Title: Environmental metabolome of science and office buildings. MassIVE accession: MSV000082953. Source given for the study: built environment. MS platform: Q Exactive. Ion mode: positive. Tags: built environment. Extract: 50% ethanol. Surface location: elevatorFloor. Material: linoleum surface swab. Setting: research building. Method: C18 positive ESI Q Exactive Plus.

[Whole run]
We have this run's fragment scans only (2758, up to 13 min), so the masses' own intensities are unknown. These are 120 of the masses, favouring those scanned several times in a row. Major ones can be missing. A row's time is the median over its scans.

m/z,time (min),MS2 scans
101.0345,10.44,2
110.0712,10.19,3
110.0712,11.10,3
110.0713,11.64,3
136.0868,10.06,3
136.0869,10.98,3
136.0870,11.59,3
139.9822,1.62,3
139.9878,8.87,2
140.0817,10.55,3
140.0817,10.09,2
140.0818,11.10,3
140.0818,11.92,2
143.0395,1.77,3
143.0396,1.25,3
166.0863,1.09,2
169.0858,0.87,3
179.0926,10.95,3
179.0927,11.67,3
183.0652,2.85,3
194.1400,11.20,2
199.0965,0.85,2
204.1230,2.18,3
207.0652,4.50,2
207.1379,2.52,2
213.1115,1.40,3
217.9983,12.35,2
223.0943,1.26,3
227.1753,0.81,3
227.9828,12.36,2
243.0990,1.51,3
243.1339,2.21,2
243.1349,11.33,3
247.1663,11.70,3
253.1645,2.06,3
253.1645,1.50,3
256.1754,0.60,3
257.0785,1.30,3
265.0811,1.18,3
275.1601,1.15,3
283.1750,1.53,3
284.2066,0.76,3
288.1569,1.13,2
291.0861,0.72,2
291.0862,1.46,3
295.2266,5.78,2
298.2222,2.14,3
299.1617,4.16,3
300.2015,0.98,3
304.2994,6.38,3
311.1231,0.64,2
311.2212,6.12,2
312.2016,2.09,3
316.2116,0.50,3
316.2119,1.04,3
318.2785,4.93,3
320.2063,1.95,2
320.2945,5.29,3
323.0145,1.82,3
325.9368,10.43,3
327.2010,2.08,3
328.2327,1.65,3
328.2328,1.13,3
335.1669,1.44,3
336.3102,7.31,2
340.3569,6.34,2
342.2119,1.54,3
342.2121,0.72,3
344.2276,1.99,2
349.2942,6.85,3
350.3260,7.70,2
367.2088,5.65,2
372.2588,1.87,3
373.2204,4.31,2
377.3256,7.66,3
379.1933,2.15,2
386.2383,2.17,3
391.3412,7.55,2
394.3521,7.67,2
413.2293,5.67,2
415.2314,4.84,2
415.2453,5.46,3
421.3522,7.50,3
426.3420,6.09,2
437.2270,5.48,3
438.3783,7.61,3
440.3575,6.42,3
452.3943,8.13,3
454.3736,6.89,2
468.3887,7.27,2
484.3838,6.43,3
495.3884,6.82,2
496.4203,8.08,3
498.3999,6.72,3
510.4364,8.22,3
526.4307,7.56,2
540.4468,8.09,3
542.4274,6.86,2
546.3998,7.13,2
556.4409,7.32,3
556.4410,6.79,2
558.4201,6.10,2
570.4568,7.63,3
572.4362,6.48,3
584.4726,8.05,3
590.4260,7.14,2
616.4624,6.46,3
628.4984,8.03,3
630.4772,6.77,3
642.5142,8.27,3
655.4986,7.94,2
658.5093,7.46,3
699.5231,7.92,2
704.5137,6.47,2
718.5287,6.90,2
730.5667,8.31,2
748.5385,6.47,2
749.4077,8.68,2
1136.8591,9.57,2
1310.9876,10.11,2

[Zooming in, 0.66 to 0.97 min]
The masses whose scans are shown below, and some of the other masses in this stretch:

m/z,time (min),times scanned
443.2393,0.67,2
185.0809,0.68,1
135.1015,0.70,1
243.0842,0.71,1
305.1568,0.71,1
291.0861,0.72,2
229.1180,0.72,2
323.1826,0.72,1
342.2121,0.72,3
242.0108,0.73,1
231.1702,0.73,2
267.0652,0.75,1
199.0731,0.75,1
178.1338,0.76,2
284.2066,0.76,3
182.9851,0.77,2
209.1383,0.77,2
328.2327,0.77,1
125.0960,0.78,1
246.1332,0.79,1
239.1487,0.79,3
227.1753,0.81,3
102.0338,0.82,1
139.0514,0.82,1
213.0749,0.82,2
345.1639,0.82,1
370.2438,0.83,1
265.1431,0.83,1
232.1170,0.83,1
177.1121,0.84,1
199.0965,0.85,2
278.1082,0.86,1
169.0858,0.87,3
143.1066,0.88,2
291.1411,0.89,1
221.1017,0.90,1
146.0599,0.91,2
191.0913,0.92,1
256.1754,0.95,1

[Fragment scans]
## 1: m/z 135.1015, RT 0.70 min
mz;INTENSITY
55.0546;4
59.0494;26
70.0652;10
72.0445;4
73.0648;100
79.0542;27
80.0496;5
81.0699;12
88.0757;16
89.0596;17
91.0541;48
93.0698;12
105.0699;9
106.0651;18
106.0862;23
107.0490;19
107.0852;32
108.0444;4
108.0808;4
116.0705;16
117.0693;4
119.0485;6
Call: C6H15O3+; most likely C6H14O3 as [M+H]+. No structure assigned.

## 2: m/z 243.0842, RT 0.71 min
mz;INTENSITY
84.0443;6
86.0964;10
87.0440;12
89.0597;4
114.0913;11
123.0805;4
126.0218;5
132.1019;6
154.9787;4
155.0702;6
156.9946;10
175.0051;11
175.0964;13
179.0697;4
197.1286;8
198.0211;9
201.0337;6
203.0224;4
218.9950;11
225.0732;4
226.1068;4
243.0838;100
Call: Precursor loses H2O to 225.0732. Small ions: 89.0597 C4H9O2+, 87.0440 C4H7O2+, 84.0443 C4H6NO+. Commonly read as 89.0597 (polyethylene glycol unit), 84.0443 (glutamate or glutamine fragment), though other structures fit.

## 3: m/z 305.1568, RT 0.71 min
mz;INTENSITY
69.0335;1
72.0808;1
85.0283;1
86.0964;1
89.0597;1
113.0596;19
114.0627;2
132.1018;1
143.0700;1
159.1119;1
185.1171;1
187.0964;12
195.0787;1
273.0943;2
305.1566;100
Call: Likely Hexaethylene glycol, OCCOCCOCCOCCOCCOCCO (C12H26O7, [M+Na]+). Class: Organooxygen compounds. This ion alone may not settle the call.
Peaks: 69.0335: C4H5O+ | 89.0597: C4H9O2+ (piece *CCOCCO) | 113.0596: C6H9O2+ | 143.0700: C7H11O3+ | 185.1171: C10H17O3+ | 187.0964: C9H15O4+ | 305.1566: C12H26NaO7+ precursor

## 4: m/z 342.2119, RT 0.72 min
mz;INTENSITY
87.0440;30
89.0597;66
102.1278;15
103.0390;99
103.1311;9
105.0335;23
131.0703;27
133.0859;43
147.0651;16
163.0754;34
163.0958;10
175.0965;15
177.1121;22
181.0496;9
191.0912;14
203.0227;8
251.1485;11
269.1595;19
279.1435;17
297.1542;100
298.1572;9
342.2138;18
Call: Tentatively CCOC(=O)COCCOCCOCCOCCOCCO or a related isomer (C14H28O8, [M+NH4]+).
Peaks: 87.0440: C4H7O2+ | 89.0597: C4H9O2+ | 103.0390: C4H7O3+ | 105.0335: C7H5O+ | 131.0703: C6H11O3+ | 147.0651: C6H11O4+ | 163.0754: C10H11O2+ | 163.0958: C7H15O4+ (loss of C7H17NO4) | 175.0965: C8H15O4+ | 177.1121: C8H17O4+ (loss of C6H15NO4) | 181.0496: C9H9O4+ | 251.1485: C11H23O6+ (loss of C3H9NO2) | 269.1595: C11H25O7+ (loss of C3H7NO) | 279.1435: C12H23O7+ | 297.1542: C12H25O8+ (loss of C2H7N) | 342.2138: C14H32NO8+ precursor
Candidates for C14H28O8 [M+NH4]+, with the chance of each: CCOC(=O)COCCOCCOCCOCCOCCO, p=0.24 | none of these, p=0.76

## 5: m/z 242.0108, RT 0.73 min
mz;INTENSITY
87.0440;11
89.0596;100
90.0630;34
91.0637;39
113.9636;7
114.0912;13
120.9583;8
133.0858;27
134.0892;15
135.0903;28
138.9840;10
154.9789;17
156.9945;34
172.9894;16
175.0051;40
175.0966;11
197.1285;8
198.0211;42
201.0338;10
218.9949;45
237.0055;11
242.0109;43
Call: Reads as iron adduct ion (FeC8H12NO4+).

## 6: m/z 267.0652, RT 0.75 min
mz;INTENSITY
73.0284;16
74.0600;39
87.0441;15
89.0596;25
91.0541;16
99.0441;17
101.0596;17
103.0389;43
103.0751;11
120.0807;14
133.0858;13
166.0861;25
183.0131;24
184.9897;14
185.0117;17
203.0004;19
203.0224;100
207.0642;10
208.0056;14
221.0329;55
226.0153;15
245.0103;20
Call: Small ions: 120.0807 C8H10N+, 103.0751 C5H11O2+, 103.0389 C4H7O3+, 101.0596 C5H9O2+, 99.0441 C5H7O2+, 89.0596 C4H9O2+, 87.0441 C4H7O2+, 74.0600 C3H8NO+, 73.0284 C3H5O2+. Commonly read as 89.0596 (polyethylene glycol unit), though other structures fit.

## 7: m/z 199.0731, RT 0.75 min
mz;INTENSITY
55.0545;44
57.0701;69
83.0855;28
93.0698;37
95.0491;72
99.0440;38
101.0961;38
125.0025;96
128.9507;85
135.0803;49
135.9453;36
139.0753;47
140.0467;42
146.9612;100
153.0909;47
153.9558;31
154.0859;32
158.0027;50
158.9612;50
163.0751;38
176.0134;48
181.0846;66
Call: Ion formula probably C6H16O5P+. May be an in-source fragment. Some main peaks are unassigned, so the spectrum may be mixed.

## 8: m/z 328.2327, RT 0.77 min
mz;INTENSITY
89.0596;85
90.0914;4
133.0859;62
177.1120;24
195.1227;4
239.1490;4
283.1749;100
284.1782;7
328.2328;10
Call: Tentatively CCOCCOCCOCCOCCOCCOCCO (C14H30O7, [M+NH4]+).
Peaks: 89.0596: C4H9O2+ | 177.1120: C8H17O4+ | 195.1227: C8H19O5+ (loss of C6H15NO2) | 239.1490: C10H23O6+ (loss of C4H11NO) | 283.1749: C12H27O7+ (loss of C2H7N) | 328.2328: C14H34NO7+ precursor
Candidates for C14H30O7 [M+NH4]+, with the chance of each: CCOCCOCCOCCOCCOCCOCCO, p=0.63 | none of these, p=0.37

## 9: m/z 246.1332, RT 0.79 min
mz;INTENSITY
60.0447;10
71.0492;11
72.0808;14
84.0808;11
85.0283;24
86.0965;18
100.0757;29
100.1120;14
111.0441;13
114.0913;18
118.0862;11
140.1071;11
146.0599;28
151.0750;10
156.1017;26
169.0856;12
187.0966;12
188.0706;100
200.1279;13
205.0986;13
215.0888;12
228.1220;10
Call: C11H20NO5+; most likely C11H19NO5 as [M+H]+. No structure assigned.
Peaks: 60.0447: C2H6NO+ (loss of C9H14O4) | 71.0492: C4H7O+ (loss of C7H13NO4) | 72.0808: C4H10N+ (loss of C7H10O5) | 84.0808: C5H10N+ (loss of C6H10O5) | 85.0283: C4H5O2+ (loss of C7H15NO3) | 86.0965: C5H12N+ (loss of C6H8O5) | 100.0757: C5H10NO+ (loss of C6H10O4) | 100.1120: C6H14N+ (loss of C5H6O5) | 111.0441: C6H7O2+ (loss of C5H13NO3) | 114.0913: C6H12NO+ (loss of C5H8O4) | 118.0862: C5H12NO2+ (loss of C6H8O3) | 140.1071: C8H14NO+ (loss of C3H6O4) | 146.0599: C9H8NO+ | 151.0750: C9H11O2+ | 156.1017: C8H14NO2+ (loss of C3H6O3) | 169.0856: C9H13O3+ (loss of C2H7NO2) | 187.0966: C9H15O4+ (loss of C2H5NO) | 200.1279: C10H18NO3+ (loss of CH2O2) | 228.1220: C11H18NO4+ (loss of H2O)

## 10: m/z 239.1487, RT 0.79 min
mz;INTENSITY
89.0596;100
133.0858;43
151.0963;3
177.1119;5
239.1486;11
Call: Ion formula C10H23O6+; adduct and structure open. Class: Organooxygen compounds. May be an in-source fragment.
Peaks: 89.0596: C4H9O2+ (loss of C6H14O4) | 177.1119: C8H17O4+ (loss of C2H6O2) | 239.1486: C10H23O6+ precursor

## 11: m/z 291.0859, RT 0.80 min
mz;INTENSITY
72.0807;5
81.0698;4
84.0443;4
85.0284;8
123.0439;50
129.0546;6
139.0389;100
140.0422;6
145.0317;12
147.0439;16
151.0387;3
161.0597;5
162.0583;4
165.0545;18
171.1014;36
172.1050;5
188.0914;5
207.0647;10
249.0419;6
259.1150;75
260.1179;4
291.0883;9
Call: Likely epicatechin, Oc1cc(O)c2c(c1)OC(c1ccc(O)c(O)c1)C(O)C2 (C15H14O6, [M+H]+). Class: Flavonoids.
Peaks: 81.0698: C6H9+ | 85.0284: C4H5O2+ | 123.0439: C7H7O2+ (loss of C8H8O4) | 129.0546: C6H9O3+ (loss of C9H6O3) | 139.0389: C7H7O3+ (loss of C8H8O3) | 147.0439: C9H7O2+ (loss of C6H8O4) | 161.0597: C10H9O2+ (loss of C5H6O4) | 165.0545: C9H9O3+ (loss of C6H6O3) | 207.0647: C11H11O4+ (loss of C4H4O2) | 291.0883: C15H15O6+ precursor
Candidates for C15H14O6 [M+H]+, with the chance of each: epicatechin, Oc1cc(O)c2c(c1)OC(c1ccc(O)c(O)c1)C(O)C2, p=0.79 | Oc1cc(O)c(CC2OC2c2ccc(O)c(O)c2)c(O)c1, p=0.03 | none of these, p=0.18

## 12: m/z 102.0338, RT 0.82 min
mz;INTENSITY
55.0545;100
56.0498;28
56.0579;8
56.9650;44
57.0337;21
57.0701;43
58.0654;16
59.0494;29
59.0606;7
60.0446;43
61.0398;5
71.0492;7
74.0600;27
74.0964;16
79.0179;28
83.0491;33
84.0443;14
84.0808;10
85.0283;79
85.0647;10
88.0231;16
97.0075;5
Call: No confident match or formula.

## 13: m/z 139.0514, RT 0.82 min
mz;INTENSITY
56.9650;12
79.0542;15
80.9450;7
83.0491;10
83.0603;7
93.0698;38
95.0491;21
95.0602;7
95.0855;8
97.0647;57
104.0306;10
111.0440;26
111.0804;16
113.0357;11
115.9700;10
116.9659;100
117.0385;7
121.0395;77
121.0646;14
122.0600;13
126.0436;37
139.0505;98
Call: Small ions: 111.0440 C6H7O2+, 95.0602 C5H7N2+, 95.0491 C6H7O+, 83.0603 C4H7N2+, 83.0491 C5H7O+.

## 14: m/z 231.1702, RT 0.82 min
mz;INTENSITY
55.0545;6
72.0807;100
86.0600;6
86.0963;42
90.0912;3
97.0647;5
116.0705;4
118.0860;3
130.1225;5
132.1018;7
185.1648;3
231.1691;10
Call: Tentative: ValylIsoleucine (C11H22N2O3, [M+H]+), CCC(C)C(NC(=O)C(N)C(C)C)C(=O)O, or a close isomer.
Peaks: 55.0545: C4H7+ (loss of C7H16N2O3) | 72.0807: C4H10N+ (loss of C7H13NO3) | 86.0963: C5H12N+ (loss of C6H11NO3) | 116.0705: C5H10NO2+ (loss of C6H13NO) | 132.1018: C6H14NO2+ (loss of C5H9NO) | 185.1648: C10H21N2O+ (loss of CH2O2) | 231.1691: C11H23N2O3+ precursor

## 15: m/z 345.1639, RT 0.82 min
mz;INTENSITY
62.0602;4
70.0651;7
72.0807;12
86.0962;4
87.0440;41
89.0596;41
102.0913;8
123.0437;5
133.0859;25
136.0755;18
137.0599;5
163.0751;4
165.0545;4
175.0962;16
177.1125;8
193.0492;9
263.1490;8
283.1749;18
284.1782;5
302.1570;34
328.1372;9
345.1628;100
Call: Precursor loses NH3 to 328.1372, HNCO to 302.1570. Small ions: 137.0599 C8H9O2+, 136.0755 C8H10NO+, 123.0437 C7H7O2+, 102.0913 C5H12NO+, 89.0596 C4H9O2+, 87.0440 C4H7O2+, 86.0962 C5H12N+, 72.0807 C4H10N+, 70.0651 C4H8N+, 62.0602 C2H8NO+. Commonly read as 136.0755 (tyrosine immonium), 89.0596 (polyethylene glycol unit), 70.0651 (proline immonium), though other structures fit.

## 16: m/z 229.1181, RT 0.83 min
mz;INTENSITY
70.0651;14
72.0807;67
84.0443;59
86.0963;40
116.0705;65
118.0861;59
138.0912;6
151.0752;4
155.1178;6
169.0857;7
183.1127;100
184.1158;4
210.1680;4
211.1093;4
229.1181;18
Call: C10H17N2O4+; most likely C10H16N2O4 as [M+H]+. No structure assigned. Class: Carboxylic acids and derivatives.
Peaks: 70.0651: C4H8N+ (loss of C6H9NO4) | 72.0807: C4H10N+ (loss of C6H7NO4) | 84.0443: C4H6NO+ (loss of C6H11NO3) | 86.0963: C5H12N+ (loss of C5H5NO4) | 116.0705: C5H10NO2+ (loss of C5H7NO2) | 118.0861: C5H12NO2+ (loss of C5H5NO2) | 138.0912: C8H12NO+ (loss of C2H5NO3) | 155.1178: C8H15N2O+ (loss of C2H2O3) | 169.0857: C9H13O3+ (loss of CH4N2O) | 183.1127: C9H15N2O2+ (loss of CH2O2) | 229.1181: C10H17N2O4+ precursor
Candidates for C10H16N2O4 [M+H]+, with the chance of each: Pyroglutamylvaline, CC(C)C(NC(=O)C1CCC(=O)N1)C(=O)O, p=0.24 | Hydroxyprolyl-Proline, O=C(O)C1CCCN1C(=O)C1CC(O)CN1, p=0.03 | CC(C)C(N)C(=O)N1C(=O)CCC1C(=O)O, p=0.03 | none of these, p=0.70

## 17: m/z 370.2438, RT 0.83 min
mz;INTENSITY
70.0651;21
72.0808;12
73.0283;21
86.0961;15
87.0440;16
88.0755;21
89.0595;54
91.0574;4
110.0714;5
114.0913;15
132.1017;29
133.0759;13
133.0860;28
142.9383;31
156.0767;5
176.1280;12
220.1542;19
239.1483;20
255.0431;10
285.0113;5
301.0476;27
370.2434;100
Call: C16H36NO8+; most likely C16H35NO8 as [M+H]+. No structure assigned. This scan alone may not settle the call.
Peaks: 70.0651: C4H8N+ | 72.0808: C4H10N+ | 73.0283: C3H5O2+ | 86.0961: C5H12N+ | 87.0440: C4H7O2+ | 88.0755: C4H10NO+ | 89.0595: C4H9O2+ | 114.0913: C6H12NO+ | 132.1017: C6H14NO2+ | 176.1280: C8H18NO3+ (loss of C8H18O5) | 220.1542: C10H22NO4+ (loss of C6H14O4) | 239.1483: C10H23O6+ (loss of C6H13NO2) | 370.2434: C16H36NO8+ precursor
Candidates for C16H35NO8 [M+H]+, with the chance of each: OCCOCCNCCOCCOCCOCCOCCOCCO, p=0.15 | OCCOCCOCCOCCNCCOCCOCCOCCO, p=0.11 | OCCOCCOCCN(CCOCCO)CCOCCOCCO, p=0.10 | OCCOCCOCCOCCN(CCOCCO)CCOCCO (in silico), p=0.03 | none of these, p=0.61

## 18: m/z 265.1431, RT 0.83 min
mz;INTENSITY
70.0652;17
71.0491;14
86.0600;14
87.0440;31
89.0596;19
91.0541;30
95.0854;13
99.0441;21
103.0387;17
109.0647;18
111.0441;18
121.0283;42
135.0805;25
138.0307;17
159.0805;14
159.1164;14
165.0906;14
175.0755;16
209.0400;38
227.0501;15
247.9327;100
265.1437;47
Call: Small ions: 159.1164 C12H15+, 135.0805 C9H11O+, 111.0441 C6H7O2+, 109.0647 C7H9O+, 103.0387 C4H7O3+, 99.0441 C5H7O2+, 95.0854 C7H11+, 91.0541 C7H7+, 89.0596 C4H9O2+, 87.0440 C4H7O2+, 86.0600 C4H8NO+, 71.0491 C4H7O+, 70.0652 C4H8N+. Commonly read as 91.0541 (benzyl or tropylium), 89.0596 (polyethylene glycol unit), 70.0652 (proline immonium), though other structures fit.

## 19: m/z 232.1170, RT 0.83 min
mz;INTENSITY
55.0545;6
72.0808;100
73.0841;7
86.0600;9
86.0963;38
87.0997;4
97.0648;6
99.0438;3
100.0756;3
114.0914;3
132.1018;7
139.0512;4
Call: Ion formula C10H18NO5+; adduct and structure open.
Peaks: 55.0545: C4H7+ (loss of C6H11NO5) | 72.0808: C4H10N+ (loss of C6H8O5) | 86.0600: C4H8NO+ (loss of C6H10O4) | 86.0963: C5H12N+ (loss of C5H6O5) | 97.0648: C6H9O+ (loss of C4H9NO4) | 132.1018: C6H14NO2+ (loss of C4H4O3)

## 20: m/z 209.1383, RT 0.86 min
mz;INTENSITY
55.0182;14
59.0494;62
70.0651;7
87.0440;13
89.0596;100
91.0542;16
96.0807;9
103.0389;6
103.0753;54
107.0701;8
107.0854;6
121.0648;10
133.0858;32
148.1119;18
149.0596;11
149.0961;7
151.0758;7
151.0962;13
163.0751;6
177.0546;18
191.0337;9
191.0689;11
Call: C9H21O5+; most likely C9H20O5 as [M+H]+. No structure assigned.
Peaks: 55.0182: C3H3O+ | 59.0494: C3H7O+ (loss of C6H14O4) | 87.0440: C4H7O2+ | 89.0596: C4H9O2+ (loss of C5H12O3) | 91.0542: C7H7+ | 103.0389: C4H7O3+ | 103.0753: C5H11O2+ (loss of C4H10O3) | 107.0701: C4H11O3+ (loss of C5H10O2) | 107.0854: C8H11+ | 121.0648: C8H9O+ | 151.0962: C6H15O4+ (loss of C3H6O)
Candidates for C9H20O5 [M+H]+, with the chance of each: COCCOCCOCCOCCO, p=0.47 | none of these, p=0.53

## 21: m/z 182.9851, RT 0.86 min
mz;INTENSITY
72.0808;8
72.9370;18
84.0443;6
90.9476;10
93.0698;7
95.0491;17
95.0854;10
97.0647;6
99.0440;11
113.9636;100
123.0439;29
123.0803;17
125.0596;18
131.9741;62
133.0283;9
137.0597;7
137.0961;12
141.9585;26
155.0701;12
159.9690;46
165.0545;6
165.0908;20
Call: Reads as iron adduct ion (FeC5H7N2O2+). This scan alone may not settle the call.

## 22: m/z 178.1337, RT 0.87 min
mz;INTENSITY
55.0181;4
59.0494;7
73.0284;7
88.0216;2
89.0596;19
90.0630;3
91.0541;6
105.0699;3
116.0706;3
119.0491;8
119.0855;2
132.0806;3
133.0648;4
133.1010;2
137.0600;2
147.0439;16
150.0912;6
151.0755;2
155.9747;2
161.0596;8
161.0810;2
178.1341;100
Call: Ion formula probably C10H16N3+. This spectrum alone may not be enough to confirm it.

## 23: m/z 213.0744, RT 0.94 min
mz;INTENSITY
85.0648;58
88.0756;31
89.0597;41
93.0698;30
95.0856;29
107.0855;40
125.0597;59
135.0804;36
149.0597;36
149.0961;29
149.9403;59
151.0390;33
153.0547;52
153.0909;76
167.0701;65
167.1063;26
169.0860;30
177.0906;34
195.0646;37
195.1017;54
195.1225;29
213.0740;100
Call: Precursor loses H2O to 195.0646, CH2O2 to 167.0701. Small ions: 169.0860 C9H13O3+, 153.0547 C8H9O3+, 135.0804 C9H11O+, 125.0597 C7H9O2+, 107.0855 C8H11+, 95.0856 C7H11+, 93.0698 C7H9+, 89.0597 C4H9O2+, 85.0648 C5H9O+. Commonly read as 89.0597 (polyethylene glycol unit), though other structures fit.

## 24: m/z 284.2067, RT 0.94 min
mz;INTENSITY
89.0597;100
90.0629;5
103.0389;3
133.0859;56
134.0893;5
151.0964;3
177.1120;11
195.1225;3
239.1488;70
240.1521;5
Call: Tentatively 3,6,9,12,15-Pentaoxaheptadecan-1-ol, CCOCCOCCOCCOCCOCCO (C12H26O6, [M+NH4]+).
Peaks: 89.0597: C4H9O2+ | 239.1488: C10H23O6+ (loss of C2H7N)
Candidates for C12H26O6 [M+NH4]+, with the chance of each: 3,6,9,12,15-Pentaoxaheptadecan-1-ol, CCOCCOCCOCCOCCOCCO, p=0.55 | none of these, p=0.45

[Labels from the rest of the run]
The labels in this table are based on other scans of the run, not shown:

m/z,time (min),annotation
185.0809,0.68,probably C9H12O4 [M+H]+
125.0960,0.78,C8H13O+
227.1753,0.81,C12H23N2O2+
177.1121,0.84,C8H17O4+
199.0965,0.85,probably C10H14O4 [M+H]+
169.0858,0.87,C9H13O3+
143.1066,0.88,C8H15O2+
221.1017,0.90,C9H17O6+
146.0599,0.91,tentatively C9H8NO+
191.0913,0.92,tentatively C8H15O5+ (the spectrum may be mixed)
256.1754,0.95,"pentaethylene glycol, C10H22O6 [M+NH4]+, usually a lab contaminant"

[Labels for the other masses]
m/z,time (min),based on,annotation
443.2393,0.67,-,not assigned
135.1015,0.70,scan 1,probably C6H14O3 [M+H]+
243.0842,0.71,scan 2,not assigned
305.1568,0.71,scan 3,"likely Hexaethylene glycol, C12H26O7 [M+Na]+, usually a lab contaminant"
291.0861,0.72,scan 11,"likely epicatechin, C15H14O6 [M+H]+"
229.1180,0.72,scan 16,probably C10H16N2O4 [M+H]+
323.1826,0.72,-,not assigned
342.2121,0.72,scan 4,"tentatively CCOC(=O)COCCOCCOCCOCCOCCO or an isomer, C14H28O8 [M+NH4]+, usually a lab contaminant"
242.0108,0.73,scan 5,probably an iron adduct ion
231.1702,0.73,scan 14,"tentatively ValylIsoleucine or an isomer, C11H22N2O3 [M+H]+"
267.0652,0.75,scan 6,not assigned
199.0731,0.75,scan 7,tentatively C6H16O5P+ (the spectrum may be mixed)
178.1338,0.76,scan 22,tentatively C10H16N3+
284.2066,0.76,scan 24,"tentatively 3,6,9,12,15-Pentaoxaheptadecan-1-ol, C12H26O6 [M+NH4]+, usually a lab contaminant"
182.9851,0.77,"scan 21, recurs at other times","probably an iron adduct ion (perhaps background, or a peak's tail)"
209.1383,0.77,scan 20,probably C9H20O5 [M+H]+
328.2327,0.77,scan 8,"tentatively CCOCCOCCOCCOCCOCCOCCO, C14H30O7 [M+NH4]+, usually a lab contaminant"
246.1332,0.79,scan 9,probably C11H19NO5 [M+H]+
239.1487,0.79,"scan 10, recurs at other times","C10H23O6+ (perhaps background, or a peak's tail)"
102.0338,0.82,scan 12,not assigned
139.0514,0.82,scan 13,not assigned
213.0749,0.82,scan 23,not assigned
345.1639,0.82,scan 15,not assigned
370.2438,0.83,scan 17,probably C16H35NO8 [M+H]+
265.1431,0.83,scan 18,not assigned
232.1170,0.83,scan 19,C10H18NO5+
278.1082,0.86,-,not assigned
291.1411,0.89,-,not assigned